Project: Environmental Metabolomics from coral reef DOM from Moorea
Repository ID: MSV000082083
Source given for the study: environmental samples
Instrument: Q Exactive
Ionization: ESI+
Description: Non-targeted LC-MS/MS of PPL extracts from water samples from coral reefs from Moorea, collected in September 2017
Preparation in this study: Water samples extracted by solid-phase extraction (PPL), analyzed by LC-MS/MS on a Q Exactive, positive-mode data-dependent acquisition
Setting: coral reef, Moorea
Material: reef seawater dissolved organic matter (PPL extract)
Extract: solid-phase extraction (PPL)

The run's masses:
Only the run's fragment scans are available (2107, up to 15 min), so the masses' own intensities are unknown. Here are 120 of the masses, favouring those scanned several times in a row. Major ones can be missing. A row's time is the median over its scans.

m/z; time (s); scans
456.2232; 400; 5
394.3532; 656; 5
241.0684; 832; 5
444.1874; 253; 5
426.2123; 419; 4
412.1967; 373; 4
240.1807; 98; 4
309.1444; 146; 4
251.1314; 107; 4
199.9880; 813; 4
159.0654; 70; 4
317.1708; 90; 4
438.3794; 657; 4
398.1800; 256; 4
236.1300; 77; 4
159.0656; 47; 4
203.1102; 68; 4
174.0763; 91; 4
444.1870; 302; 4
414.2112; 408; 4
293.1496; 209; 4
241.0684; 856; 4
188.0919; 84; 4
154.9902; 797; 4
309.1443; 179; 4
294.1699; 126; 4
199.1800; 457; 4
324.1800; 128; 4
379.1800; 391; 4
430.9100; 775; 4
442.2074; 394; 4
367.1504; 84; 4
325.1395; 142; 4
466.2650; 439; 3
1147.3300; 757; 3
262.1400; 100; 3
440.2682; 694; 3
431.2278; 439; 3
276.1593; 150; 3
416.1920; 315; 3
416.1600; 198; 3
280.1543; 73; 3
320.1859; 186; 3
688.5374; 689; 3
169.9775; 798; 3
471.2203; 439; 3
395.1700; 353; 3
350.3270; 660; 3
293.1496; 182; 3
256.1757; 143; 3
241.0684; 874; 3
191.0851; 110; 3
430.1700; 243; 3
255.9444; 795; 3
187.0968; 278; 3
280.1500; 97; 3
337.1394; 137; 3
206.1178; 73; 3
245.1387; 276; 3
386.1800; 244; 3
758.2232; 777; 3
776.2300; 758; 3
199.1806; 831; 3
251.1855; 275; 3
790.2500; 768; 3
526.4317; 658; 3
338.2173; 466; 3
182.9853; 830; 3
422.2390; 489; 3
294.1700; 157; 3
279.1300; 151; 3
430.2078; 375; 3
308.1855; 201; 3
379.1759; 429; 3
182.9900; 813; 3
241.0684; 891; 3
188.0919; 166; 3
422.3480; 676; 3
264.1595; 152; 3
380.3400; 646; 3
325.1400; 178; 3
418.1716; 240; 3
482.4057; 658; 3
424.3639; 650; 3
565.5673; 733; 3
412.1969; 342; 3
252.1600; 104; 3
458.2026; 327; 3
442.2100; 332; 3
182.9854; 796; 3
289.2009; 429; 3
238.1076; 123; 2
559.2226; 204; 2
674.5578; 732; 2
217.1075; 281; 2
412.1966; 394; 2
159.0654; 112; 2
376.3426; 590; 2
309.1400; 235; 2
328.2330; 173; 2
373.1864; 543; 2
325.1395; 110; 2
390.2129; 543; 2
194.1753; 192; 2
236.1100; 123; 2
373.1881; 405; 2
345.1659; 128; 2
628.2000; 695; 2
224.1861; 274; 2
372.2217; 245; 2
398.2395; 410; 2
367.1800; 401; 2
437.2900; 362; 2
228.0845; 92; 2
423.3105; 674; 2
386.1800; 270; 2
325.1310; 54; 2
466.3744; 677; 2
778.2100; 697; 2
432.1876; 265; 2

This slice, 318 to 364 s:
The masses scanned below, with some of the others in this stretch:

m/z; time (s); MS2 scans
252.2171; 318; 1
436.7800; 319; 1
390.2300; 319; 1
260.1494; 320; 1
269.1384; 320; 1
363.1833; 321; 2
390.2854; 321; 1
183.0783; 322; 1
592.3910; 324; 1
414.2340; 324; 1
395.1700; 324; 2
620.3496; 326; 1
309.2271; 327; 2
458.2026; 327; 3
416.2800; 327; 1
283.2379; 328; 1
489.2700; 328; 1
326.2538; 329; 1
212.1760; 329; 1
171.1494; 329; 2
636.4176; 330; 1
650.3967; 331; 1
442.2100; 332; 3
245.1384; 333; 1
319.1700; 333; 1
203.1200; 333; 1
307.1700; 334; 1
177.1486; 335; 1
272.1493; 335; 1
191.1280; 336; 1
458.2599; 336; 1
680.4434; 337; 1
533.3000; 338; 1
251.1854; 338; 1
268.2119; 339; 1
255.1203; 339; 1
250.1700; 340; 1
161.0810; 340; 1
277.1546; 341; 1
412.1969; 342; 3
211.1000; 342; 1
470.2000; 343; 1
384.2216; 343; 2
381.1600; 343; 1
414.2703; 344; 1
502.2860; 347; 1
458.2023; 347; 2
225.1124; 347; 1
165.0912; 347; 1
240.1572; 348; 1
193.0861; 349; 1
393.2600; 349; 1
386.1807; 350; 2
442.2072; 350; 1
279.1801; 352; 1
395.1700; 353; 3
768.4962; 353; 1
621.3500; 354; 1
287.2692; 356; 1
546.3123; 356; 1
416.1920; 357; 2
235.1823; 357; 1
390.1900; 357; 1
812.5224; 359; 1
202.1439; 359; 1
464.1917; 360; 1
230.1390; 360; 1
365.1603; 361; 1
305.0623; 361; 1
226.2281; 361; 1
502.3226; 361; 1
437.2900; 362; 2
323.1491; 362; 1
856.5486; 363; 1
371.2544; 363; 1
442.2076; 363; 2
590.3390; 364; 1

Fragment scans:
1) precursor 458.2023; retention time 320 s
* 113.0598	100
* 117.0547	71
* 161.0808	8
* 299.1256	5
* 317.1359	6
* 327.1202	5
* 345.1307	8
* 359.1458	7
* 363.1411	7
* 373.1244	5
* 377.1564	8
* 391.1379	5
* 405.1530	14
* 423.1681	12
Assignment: Likely formula C21H28O10 ([M+NH4]+, ion C21H32NO10+). A better scan would help confirm this. Estimated probability 0.91.

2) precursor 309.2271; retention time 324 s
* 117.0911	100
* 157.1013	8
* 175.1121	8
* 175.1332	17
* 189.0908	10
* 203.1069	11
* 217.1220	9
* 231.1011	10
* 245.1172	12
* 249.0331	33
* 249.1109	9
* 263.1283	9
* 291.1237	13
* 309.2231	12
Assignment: Peaks explained: 175.1332 C9H19O3+, 117.0911 C6H13O2+. Tentatively PPG (5), CC(O)COC(C)COC(C)COC(C)COC(C)CO or a related isomer (C15H32O6, [M+H]+). Estimated probability 0.56.

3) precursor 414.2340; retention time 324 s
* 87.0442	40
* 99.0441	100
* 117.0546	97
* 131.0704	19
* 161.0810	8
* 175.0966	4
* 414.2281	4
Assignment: Assigned product ions: 175.0966 C8H15O4+, 161.0810 C7H13O4+, 131.0704 C6H11O3+, 117.0546 C5H9O3+, 99.0441 C5H7O2+, 87.0442 C4H7O2+. Likely formula C17H32O10 ([M+NH4]+, ion C17H36NO10+). Estimated probability 0.98.
Possible structures for C17H32O10 [M+NH4]+ (probability): COC(=O)CCOCCOCCOCCOCCOCCOCCC(=O)O, p=0.22; COC(=O)CCOCCOCCOCCOCCOCCOCC(=O)OC, p=0.10; not listed, p=0.68

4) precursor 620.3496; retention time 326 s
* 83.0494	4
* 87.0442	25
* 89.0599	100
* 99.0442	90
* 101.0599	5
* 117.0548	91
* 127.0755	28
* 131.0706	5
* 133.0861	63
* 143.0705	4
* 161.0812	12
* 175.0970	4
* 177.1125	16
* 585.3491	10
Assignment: Peaks explained: 117.0548 C5H9O3+, 99.0442 C5H7O2+, 89.0599 C4H9O2+. Likely formula C26H50O15 ([M+NH4]+, ion C26H54NO15+). Estimated probability 0.98. Class: Carboxylic acids and derivatives.
Possible structures for C26H50O15 [M+NH4]+ (probability): O=C(O)CCOCCOCCOCCOCCOCCOCCOCCOCCOCCOCCOCCC(=O)O, p=0.46; COC(=O)COCCOCCOCCOCCOCCOCCOCCOCCOCCOCCOCC(=O)OC, p=0.03; not listed, p=0.51

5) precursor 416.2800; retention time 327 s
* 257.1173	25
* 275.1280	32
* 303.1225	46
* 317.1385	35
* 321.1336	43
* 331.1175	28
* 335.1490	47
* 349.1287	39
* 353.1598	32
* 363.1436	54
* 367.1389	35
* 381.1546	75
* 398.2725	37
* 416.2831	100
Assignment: No formula scored well. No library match.

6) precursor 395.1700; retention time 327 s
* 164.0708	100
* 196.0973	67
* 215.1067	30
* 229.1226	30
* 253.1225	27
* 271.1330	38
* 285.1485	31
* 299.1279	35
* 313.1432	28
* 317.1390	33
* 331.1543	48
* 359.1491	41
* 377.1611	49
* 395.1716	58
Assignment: Mass differences fit 2 H2O to 359.1491, CH2O2 + H2O to 331.1543, C6H12O6 to 215.1067. Peaks explained: 377.1611 C20H25O7+, 359.1491 C20H23O6+, 331.1543 C19H23O5+. Likely formula C20H26O8 ([M+H]+, ion C20H27O8+). Estimated probability 0.97.

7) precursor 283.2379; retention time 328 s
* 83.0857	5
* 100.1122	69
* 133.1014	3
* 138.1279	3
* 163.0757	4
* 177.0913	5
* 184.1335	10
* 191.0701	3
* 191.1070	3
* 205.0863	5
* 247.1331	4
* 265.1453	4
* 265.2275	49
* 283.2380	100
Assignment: Mass differences fit H2O to 265.2275. Likely formula C16H30N2O2 ([M+H]+, ion C16H31N2O2+). A better scan would help confirm this. Estimated probability 0.78.
Possible structures for C16H30N2O2 [M+H]+ (probability): 1,8-diazacyclooctadecane-9,18-dione, O=C1CCCCCCCCC(=O)NCCCCCCN1, p=0.36; not listed, p=0.64

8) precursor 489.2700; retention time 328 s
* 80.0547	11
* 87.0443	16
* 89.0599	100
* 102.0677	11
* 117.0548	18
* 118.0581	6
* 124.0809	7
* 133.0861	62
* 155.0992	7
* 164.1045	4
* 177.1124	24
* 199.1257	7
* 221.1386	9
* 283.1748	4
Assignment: Likely formula C12H20O5 ([2M+H]+, ion C24H41O10+). This ion alone may not settle the call. Estimated probability 0.74.

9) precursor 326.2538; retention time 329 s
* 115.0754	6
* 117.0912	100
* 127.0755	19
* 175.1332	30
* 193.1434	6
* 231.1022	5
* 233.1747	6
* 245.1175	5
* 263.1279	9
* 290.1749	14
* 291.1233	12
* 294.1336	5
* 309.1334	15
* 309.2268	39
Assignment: Elutes with scan 2, and the two masses fit one molecule, C15H32O6, as [M+H]+ there and [M+NH4]+ here. So this ion is probably C15H36NO6+.

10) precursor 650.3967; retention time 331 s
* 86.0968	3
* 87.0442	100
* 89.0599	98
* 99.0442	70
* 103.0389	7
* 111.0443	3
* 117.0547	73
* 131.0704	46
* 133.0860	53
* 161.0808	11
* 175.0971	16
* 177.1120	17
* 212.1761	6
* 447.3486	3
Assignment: Fragment formulas: 133.0860 C6H13O3+, 131.0704 C6H11O3+, 117.0547 C5H9O3+, 99.0442 C5H7O2+, 89.0599 C4H9O2+, 87.0442 C4H7O2+. Tentatively COC(=O)CCOCCOCCOCCOCCOCCOCCOCCOCCOCCOCCOCCOCCO or a related isomer (C28H56O15, [M+NH4]+). Estimated probability 0.51.
Possible structures for C28H56O15 [M+NH4]+ (probability): COC(=O)CCOCCOCCOCCOCCOCCOCCOCCOCCOCCOCCOCCOCCO, p=0.39; CC(=O)OCCOCCOCCOCCOCCOCCOCCOCCOCCOCCOCCOCCOCCO, p=0.06; not listed, p=0.55

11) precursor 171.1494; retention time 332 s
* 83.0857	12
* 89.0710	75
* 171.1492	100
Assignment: Likely formula C9H18N2O ([M+H]+, ion C9H19N2O+). Estimated probability 0.93.
Possible structures for C9H18N2O [M+H]+ (probability): 2-amino-N-cyclohexylpropanamide, CC(N)C(=O)NC1CCCCC1, p=0.08; 2-(methylamino)-N-(1-methylcyclopentyl)acetamide, CNCC(=O)NC1(C)CCCC1, p=0.04; 1-Cyclohexyl-3-ethylurea, CCNC(=O)NC1CCCCC1, p=0.04; not listed, p=0.84

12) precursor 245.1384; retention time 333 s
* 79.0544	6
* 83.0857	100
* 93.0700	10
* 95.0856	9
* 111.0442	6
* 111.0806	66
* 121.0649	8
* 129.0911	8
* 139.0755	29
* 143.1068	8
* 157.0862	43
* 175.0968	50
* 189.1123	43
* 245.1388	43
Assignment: Mass differences fit C6H10O5 to 83.0857. Fragments: 111.0806 C7H11O+, 83.0857 C6H11+. Likely formula C12H20O5 ([M+H]+, ion C12H21O5+). Estimated probability 0.85.

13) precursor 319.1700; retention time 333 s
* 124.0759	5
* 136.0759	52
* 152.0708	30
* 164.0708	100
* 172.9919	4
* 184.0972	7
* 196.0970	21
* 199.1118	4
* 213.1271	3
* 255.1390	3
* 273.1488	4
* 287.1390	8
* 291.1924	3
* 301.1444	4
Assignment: Low-mass fragments fit 124.0759 C7H10NO+. No formula scored well. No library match.

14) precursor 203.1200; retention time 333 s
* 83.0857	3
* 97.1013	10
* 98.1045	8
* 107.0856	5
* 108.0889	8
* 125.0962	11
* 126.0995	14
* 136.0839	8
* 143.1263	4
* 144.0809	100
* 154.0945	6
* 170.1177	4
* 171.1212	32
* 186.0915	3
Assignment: Low-mass fragments fit 144.0809 C10H10N+, 125.0962 C8H13O+, 97.1013 C7H13+. No formula scored well. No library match.

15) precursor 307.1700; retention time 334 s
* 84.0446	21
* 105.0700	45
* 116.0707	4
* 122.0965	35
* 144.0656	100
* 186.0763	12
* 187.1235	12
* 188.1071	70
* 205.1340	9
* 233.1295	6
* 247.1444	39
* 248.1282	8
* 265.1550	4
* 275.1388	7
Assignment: Low-mass fragments fit 144.0656 C6H10NO3+, 122.0965 C8H12N+, 105.0700 C8H9+, 84.0446 C4H6NO+. No formula scored well. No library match.

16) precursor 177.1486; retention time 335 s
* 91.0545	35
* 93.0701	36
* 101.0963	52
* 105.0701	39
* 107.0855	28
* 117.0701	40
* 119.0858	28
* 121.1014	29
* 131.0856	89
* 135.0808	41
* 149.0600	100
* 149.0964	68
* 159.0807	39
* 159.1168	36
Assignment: Fragments: 107.0855 C8H11+, 101.0963 C6H13O+, 93.0701 C7H9+. Likely formula C9H20O3 ([M+H]+, ion C9H21O3+).

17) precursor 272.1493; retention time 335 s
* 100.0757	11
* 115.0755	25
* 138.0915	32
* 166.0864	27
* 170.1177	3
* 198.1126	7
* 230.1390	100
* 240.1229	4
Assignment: Peaks explained: 230.1390 C11H20NO4+, 198.1126 C10H16NO3+, 166.0864 C9H12NO2+, 138.0915 C8H12NO+, 115.0755 C6H11O2+, 100.0757 C5H10NO+. The ion is C13H22NO5+. Estimated probability 0.94.

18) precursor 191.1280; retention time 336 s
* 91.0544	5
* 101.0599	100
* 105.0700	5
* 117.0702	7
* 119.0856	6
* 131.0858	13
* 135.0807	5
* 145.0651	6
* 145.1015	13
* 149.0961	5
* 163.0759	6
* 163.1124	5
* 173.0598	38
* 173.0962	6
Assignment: Likely formula C9H18O4 ([M+H]+, ion C9H19O4+). Estimated probability 0.88.
Possible structures for C9H18O4 [M+H]+ (probability): 1-(1-methoxypropan-2-yloxy)propan-2-yl acetate, COCC(C)OCC(C)OC(C)=O, p=0.11; not listed, p=0.89

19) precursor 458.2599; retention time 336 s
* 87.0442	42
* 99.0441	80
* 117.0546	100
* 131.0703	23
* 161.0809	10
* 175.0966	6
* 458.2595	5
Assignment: Assigned product ions: 131.0703 C6H11O3+, 117.0546 C5H9O3+, 99.0441 C5H7O2+, 87.0442 C4H7O2+. Likely formula C19H36O11 ([M+NH4]+, ion C19H40NO11+). Estimated probability 0.97.
Possible structures for C19H36O11 [M+NH4]+ (probability): COC(=O)CCOCCOCCOCCOCCOCCOCCOCCC(=O)O, p=0.22; COC(=O)CCOCCOCCOCCOCCOCCOCCOCC(=O)OC, p=0.14; not listed, p=0.64

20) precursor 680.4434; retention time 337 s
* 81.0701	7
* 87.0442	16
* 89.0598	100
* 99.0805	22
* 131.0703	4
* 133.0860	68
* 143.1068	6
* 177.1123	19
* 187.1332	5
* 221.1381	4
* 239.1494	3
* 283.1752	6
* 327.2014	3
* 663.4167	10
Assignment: Mass differences fit NH3 to 663.4167. Tentatively OCCOCCOCCOCCOCCOCCOCCCCOCCOCCOCCOCCOCCOCCOCCO or a related isomer (C30H62O15, [M+NH4]+). Estimated probability 0.52. Class: Organooxygen compounds.

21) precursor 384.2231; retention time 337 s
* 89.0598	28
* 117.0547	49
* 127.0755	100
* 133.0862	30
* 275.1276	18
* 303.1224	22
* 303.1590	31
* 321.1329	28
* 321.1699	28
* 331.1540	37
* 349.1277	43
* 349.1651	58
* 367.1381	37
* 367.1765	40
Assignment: The ion is C16H34NO9+. A better scan would help confirm this. Much of the strong signal is not assigned to this ion.

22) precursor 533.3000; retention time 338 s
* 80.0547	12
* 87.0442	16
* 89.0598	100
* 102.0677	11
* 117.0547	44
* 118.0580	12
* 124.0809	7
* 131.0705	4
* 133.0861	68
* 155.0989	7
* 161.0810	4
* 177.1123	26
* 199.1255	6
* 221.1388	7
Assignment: Likely formula C22H42O13 ([M+NH4]+, ion C22H46NO13+). Estimated probability 0.81. Class: Carboxylic acids and derivatives. The selected precursor is its M+1 isotope peak.

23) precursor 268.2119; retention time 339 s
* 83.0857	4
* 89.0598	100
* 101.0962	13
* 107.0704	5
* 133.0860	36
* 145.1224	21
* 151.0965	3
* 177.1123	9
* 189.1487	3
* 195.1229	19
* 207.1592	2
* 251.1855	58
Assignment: Peaks explained: 251.1855 C12H27O5+, 145.1224 C8H17O2+, 133.0860 C6H13O3+, 89.0598 C4H9O2+. C12H26O5, seen as [M+NH4]+; assigned to Tetraethyleneglycol monobutyl ether, CCCCOCCOCCOCCOCCO. Estimated probability 0.92. Class: Organooxygen compounds.
Possible structures for C12H26O5 [M+NH4]+ (probability): Tetraethyleneglycol monobutyl ether, CCCCOCCOCCOCCOCCO, p=0.92; not listed, p=0.08

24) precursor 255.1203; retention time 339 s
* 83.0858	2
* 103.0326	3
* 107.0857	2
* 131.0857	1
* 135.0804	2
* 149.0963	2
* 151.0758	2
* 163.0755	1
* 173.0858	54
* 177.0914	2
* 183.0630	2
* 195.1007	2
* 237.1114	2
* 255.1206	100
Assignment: Tentative composition C11H20NaO5+. A better scan would help confirm this.

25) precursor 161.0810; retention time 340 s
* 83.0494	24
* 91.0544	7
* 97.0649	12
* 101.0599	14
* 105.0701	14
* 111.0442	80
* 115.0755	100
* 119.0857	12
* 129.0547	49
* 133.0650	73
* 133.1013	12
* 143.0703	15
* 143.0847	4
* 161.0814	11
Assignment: Fragments: 115.0755 C6H11O2+, 111.0442 C6H7O2+. The ion is C7H13O4+. Possibly formed in the source. Estimated probability 1.00.

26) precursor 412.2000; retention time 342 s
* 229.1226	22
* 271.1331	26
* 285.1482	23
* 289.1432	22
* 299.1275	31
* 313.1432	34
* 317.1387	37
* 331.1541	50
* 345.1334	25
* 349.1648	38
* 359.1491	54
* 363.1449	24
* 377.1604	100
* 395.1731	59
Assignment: Mass differences fit NH3 to 395.1731. No formula scored well. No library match.

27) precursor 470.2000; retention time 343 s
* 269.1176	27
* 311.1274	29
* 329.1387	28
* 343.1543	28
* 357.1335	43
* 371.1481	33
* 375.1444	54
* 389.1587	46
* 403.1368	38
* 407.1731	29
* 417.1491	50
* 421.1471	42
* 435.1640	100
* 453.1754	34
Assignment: Peaks explained: 453.1754 C22H29O10+, 435.1640 C22H27O9+, 389.1587 C21H25O7+, 375.1444 C20H23O7+, 371.1481 C21H23O6+, 357.1335 C20H21O6+. Likely formula C22H28O10 ([M+NH4]+, ion C22H32NO10+). Estimated probability 0.94.

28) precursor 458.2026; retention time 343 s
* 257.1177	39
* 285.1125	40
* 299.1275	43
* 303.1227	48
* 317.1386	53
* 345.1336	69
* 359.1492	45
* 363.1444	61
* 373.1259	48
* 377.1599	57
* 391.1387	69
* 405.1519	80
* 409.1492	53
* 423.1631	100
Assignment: Peaks explained: 391.1387 C20H23O8+, 377.1599 C20H25O7+, 363.1444 C19H23O7+, 345.1336 C19H21O6+. Likely formula C21H28O10 ([M+NH4]+, ion C21H32NO10+). Estimated probability 0.96.

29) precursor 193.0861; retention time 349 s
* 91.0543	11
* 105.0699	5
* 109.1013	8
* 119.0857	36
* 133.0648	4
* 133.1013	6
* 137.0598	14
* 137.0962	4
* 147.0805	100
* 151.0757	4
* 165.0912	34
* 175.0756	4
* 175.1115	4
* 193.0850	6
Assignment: Assigned product ions: 165.0912 C10H13O2+, 147.0805 C10H11O+, 137.0598 C8H9O2+, 119.0857 C9H11+. The ion is C11H13O3+. Estimated probability 1.00.

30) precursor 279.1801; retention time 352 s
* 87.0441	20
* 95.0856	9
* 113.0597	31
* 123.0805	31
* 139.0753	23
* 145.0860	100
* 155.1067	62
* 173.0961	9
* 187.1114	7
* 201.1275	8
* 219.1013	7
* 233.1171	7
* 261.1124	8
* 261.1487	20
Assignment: Fragments: 145.0860 C7H13O3+, 123.0805 C8H11O+, 113.0597 C6H9O2+. Likely formula C13H26O6 ([M+H]+, ion C13H27O6+). Estimated probability 0.82.

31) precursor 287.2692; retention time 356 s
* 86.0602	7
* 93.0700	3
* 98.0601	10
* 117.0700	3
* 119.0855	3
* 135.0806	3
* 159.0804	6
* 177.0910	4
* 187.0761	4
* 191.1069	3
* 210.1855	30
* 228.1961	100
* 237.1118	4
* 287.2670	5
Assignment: Fragments: 228.1961 C13H26NO2+, 210.1855 C13H24NO+, 98.0601 C5H8NO+. The ion is C16H35N2O2+. Estimated probability 0.99.

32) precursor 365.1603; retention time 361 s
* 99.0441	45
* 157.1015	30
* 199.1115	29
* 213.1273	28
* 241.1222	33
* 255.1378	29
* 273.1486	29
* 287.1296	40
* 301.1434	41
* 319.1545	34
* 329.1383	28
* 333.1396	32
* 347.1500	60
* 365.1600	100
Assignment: Assigned product ions: 347.1500 C19H23O6+, 319.1545 C18H23O5+, 301.1434 C18H21O4+, 241.1222 C16H17O2+, 157.1015 C12H13+, 99.0441 C5H7O2+. The ion is C19H25O7+. Estimated probability 1.00.

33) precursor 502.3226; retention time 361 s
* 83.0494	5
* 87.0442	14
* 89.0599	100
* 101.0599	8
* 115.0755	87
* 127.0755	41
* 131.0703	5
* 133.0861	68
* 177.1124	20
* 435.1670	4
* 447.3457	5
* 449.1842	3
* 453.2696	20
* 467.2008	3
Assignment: Assigned ions: 133.0861 C6H13O3+, 115.0755 C6H11O2+, 89.0599 C4H9O2+. Likely formula C22H44O11 ([M+NH4]+, ion C22H48NO11+). Estimated probability 0.98.

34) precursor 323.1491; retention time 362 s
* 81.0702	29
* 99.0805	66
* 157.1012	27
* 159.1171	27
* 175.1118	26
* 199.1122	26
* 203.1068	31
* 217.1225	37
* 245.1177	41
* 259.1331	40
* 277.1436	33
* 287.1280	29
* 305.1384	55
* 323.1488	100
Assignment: Peaks explained: 305.1384 C17H21O5+, 259.1331 C16H19O3+, 245.1177 C15H17O3+, 99.0805 C6H11O+. The ion is C17H23O6+. Estimated probability 1.00.

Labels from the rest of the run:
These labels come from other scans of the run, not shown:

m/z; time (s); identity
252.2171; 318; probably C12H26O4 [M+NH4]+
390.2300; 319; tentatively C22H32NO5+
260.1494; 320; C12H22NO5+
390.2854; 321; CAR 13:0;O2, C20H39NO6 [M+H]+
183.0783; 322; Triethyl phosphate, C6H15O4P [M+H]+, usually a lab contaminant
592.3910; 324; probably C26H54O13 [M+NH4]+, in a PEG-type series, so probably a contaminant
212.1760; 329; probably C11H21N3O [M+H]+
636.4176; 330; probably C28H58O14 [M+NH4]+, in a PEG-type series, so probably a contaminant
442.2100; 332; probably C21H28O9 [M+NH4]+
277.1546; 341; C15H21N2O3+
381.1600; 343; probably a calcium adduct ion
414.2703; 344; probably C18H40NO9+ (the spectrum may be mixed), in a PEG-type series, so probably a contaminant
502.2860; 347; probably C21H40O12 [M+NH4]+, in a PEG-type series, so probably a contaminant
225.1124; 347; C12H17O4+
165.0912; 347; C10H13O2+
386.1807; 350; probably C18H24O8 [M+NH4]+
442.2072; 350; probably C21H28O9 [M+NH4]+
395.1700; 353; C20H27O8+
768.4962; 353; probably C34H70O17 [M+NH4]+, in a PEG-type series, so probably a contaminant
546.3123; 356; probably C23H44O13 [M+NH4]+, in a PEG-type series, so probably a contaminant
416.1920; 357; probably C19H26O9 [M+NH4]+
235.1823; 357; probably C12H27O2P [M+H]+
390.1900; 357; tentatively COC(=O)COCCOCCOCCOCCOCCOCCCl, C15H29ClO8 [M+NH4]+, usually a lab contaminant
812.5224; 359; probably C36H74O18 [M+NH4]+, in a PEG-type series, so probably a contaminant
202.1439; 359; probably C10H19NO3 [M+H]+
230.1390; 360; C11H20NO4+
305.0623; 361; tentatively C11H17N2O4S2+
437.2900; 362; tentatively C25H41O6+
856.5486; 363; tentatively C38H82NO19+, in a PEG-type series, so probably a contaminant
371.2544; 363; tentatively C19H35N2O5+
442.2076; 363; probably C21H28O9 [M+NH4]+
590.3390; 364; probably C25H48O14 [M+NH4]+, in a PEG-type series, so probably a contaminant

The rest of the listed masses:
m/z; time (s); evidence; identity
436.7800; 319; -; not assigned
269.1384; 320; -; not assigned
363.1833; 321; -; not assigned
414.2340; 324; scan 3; probably C17H32O10 [M+NH4]+, in a PEG-type series, so probably a contaminant
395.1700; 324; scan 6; probably C20H26O8 [M+H]+
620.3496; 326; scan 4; probably C26H50O15 [M+NH4]+
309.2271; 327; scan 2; tentatively PPG (5) or an isomer, C15H32O6 [M+H]+, usually a lab contaminant
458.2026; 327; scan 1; probably C21H28O10 [M+NH4]+
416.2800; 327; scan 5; not assigned
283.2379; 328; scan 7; probably C16H30N2O2 [M+H]+
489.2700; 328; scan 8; probably C12H20O5 [2M+H]+
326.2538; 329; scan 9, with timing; probably [M+NH4]+ of the molecule that gives 309.2271 (tentatively PPG (5) or an isomer), usually a lab contaminant
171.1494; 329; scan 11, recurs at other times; probably C9H18N2O [M+H]+ (perhaps background, or a peak's tail)
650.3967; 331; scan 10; tentatively COC(=O)CCOCCOCCOCCOCCOCCOCCOCCOCCOCCOCCOCCOCCO or an isomer, C28H56O15 [M+NH4]+, usually a lab contaminant
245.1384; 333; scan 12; probably C12H20O5 [M+H]+
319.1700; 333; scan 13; not assigned
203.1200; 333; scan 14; not assigned
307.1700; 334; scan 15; not assigned
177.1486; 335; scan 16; probably C9H20O3 [M+H]+
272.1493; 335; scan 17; C13H22NO5+
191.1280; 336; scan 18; probably C9H18O4 [M+H]+
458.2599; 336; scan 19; probably C19H36O11 [M+NH4]+, in a PEG-type series, so probably a contaminant
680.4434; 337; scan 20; tentatively OCCOCCOCCOCCOCCOCCOCCCCOCCOCCOCCOCCOCCOCCOCCO or an isomer, C30H62O15 [M+NH4]+, usually a lab contaminant
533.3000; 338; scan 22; perhaps an isotope peak of C22H46NO13+
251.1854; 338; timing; probably [M+H]+ of the molecule that gives 268.2119 (Tetraethyleneglycol monobutyl ether), usually a lab contaminant
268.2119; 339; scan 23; Tetraethyleneglycol monobutyl ether, C12H26O5 [M+NH4]+, usually a lab contaminant
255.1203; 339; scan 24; tentatively C11H20NaO5+
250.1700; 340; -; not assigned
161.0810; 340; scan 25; C7H13O4+
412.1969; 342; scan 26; not assigned
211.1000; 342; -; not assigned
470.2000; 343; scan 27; probably C22H28O10 [M+NH4]+
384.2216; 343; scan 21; probably C16H34NO9+ (the spectrum may be mixed)
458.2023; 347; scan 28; probably C21H28O10 [M+NH4]+
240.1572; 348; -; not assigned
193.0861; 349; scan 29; C11H13O3+
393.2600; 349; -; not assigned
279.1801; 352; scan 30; probably C13H26O6 [M+H]+
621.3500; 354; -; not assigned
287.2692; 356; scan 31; C16H35N2O2+
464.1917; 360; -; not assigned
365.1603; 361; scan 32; C19H25O7+
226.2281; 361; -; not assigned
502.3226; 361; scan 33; probably C22H44O11 [M+NH4]+, in a PEG-type series, so probably a contaminant
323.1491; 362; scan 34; C17H23O6+

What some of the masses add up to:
- At 327 s, 2 masses probably come from one molecule, tentatively PPG (5) or an isomer (C15H32O6), usually a lab contaminant: 309.2271 [M+H]+ and 326.2538 [M+NH4]+.
- At 339 s, 2 masses probably come from one molecule, Tetraethyleneglycol monobutyl ether (C12H26O5), usually a lab contaminant: 268.2119 [M+NH4]+ and 251.1854 [M+H]+.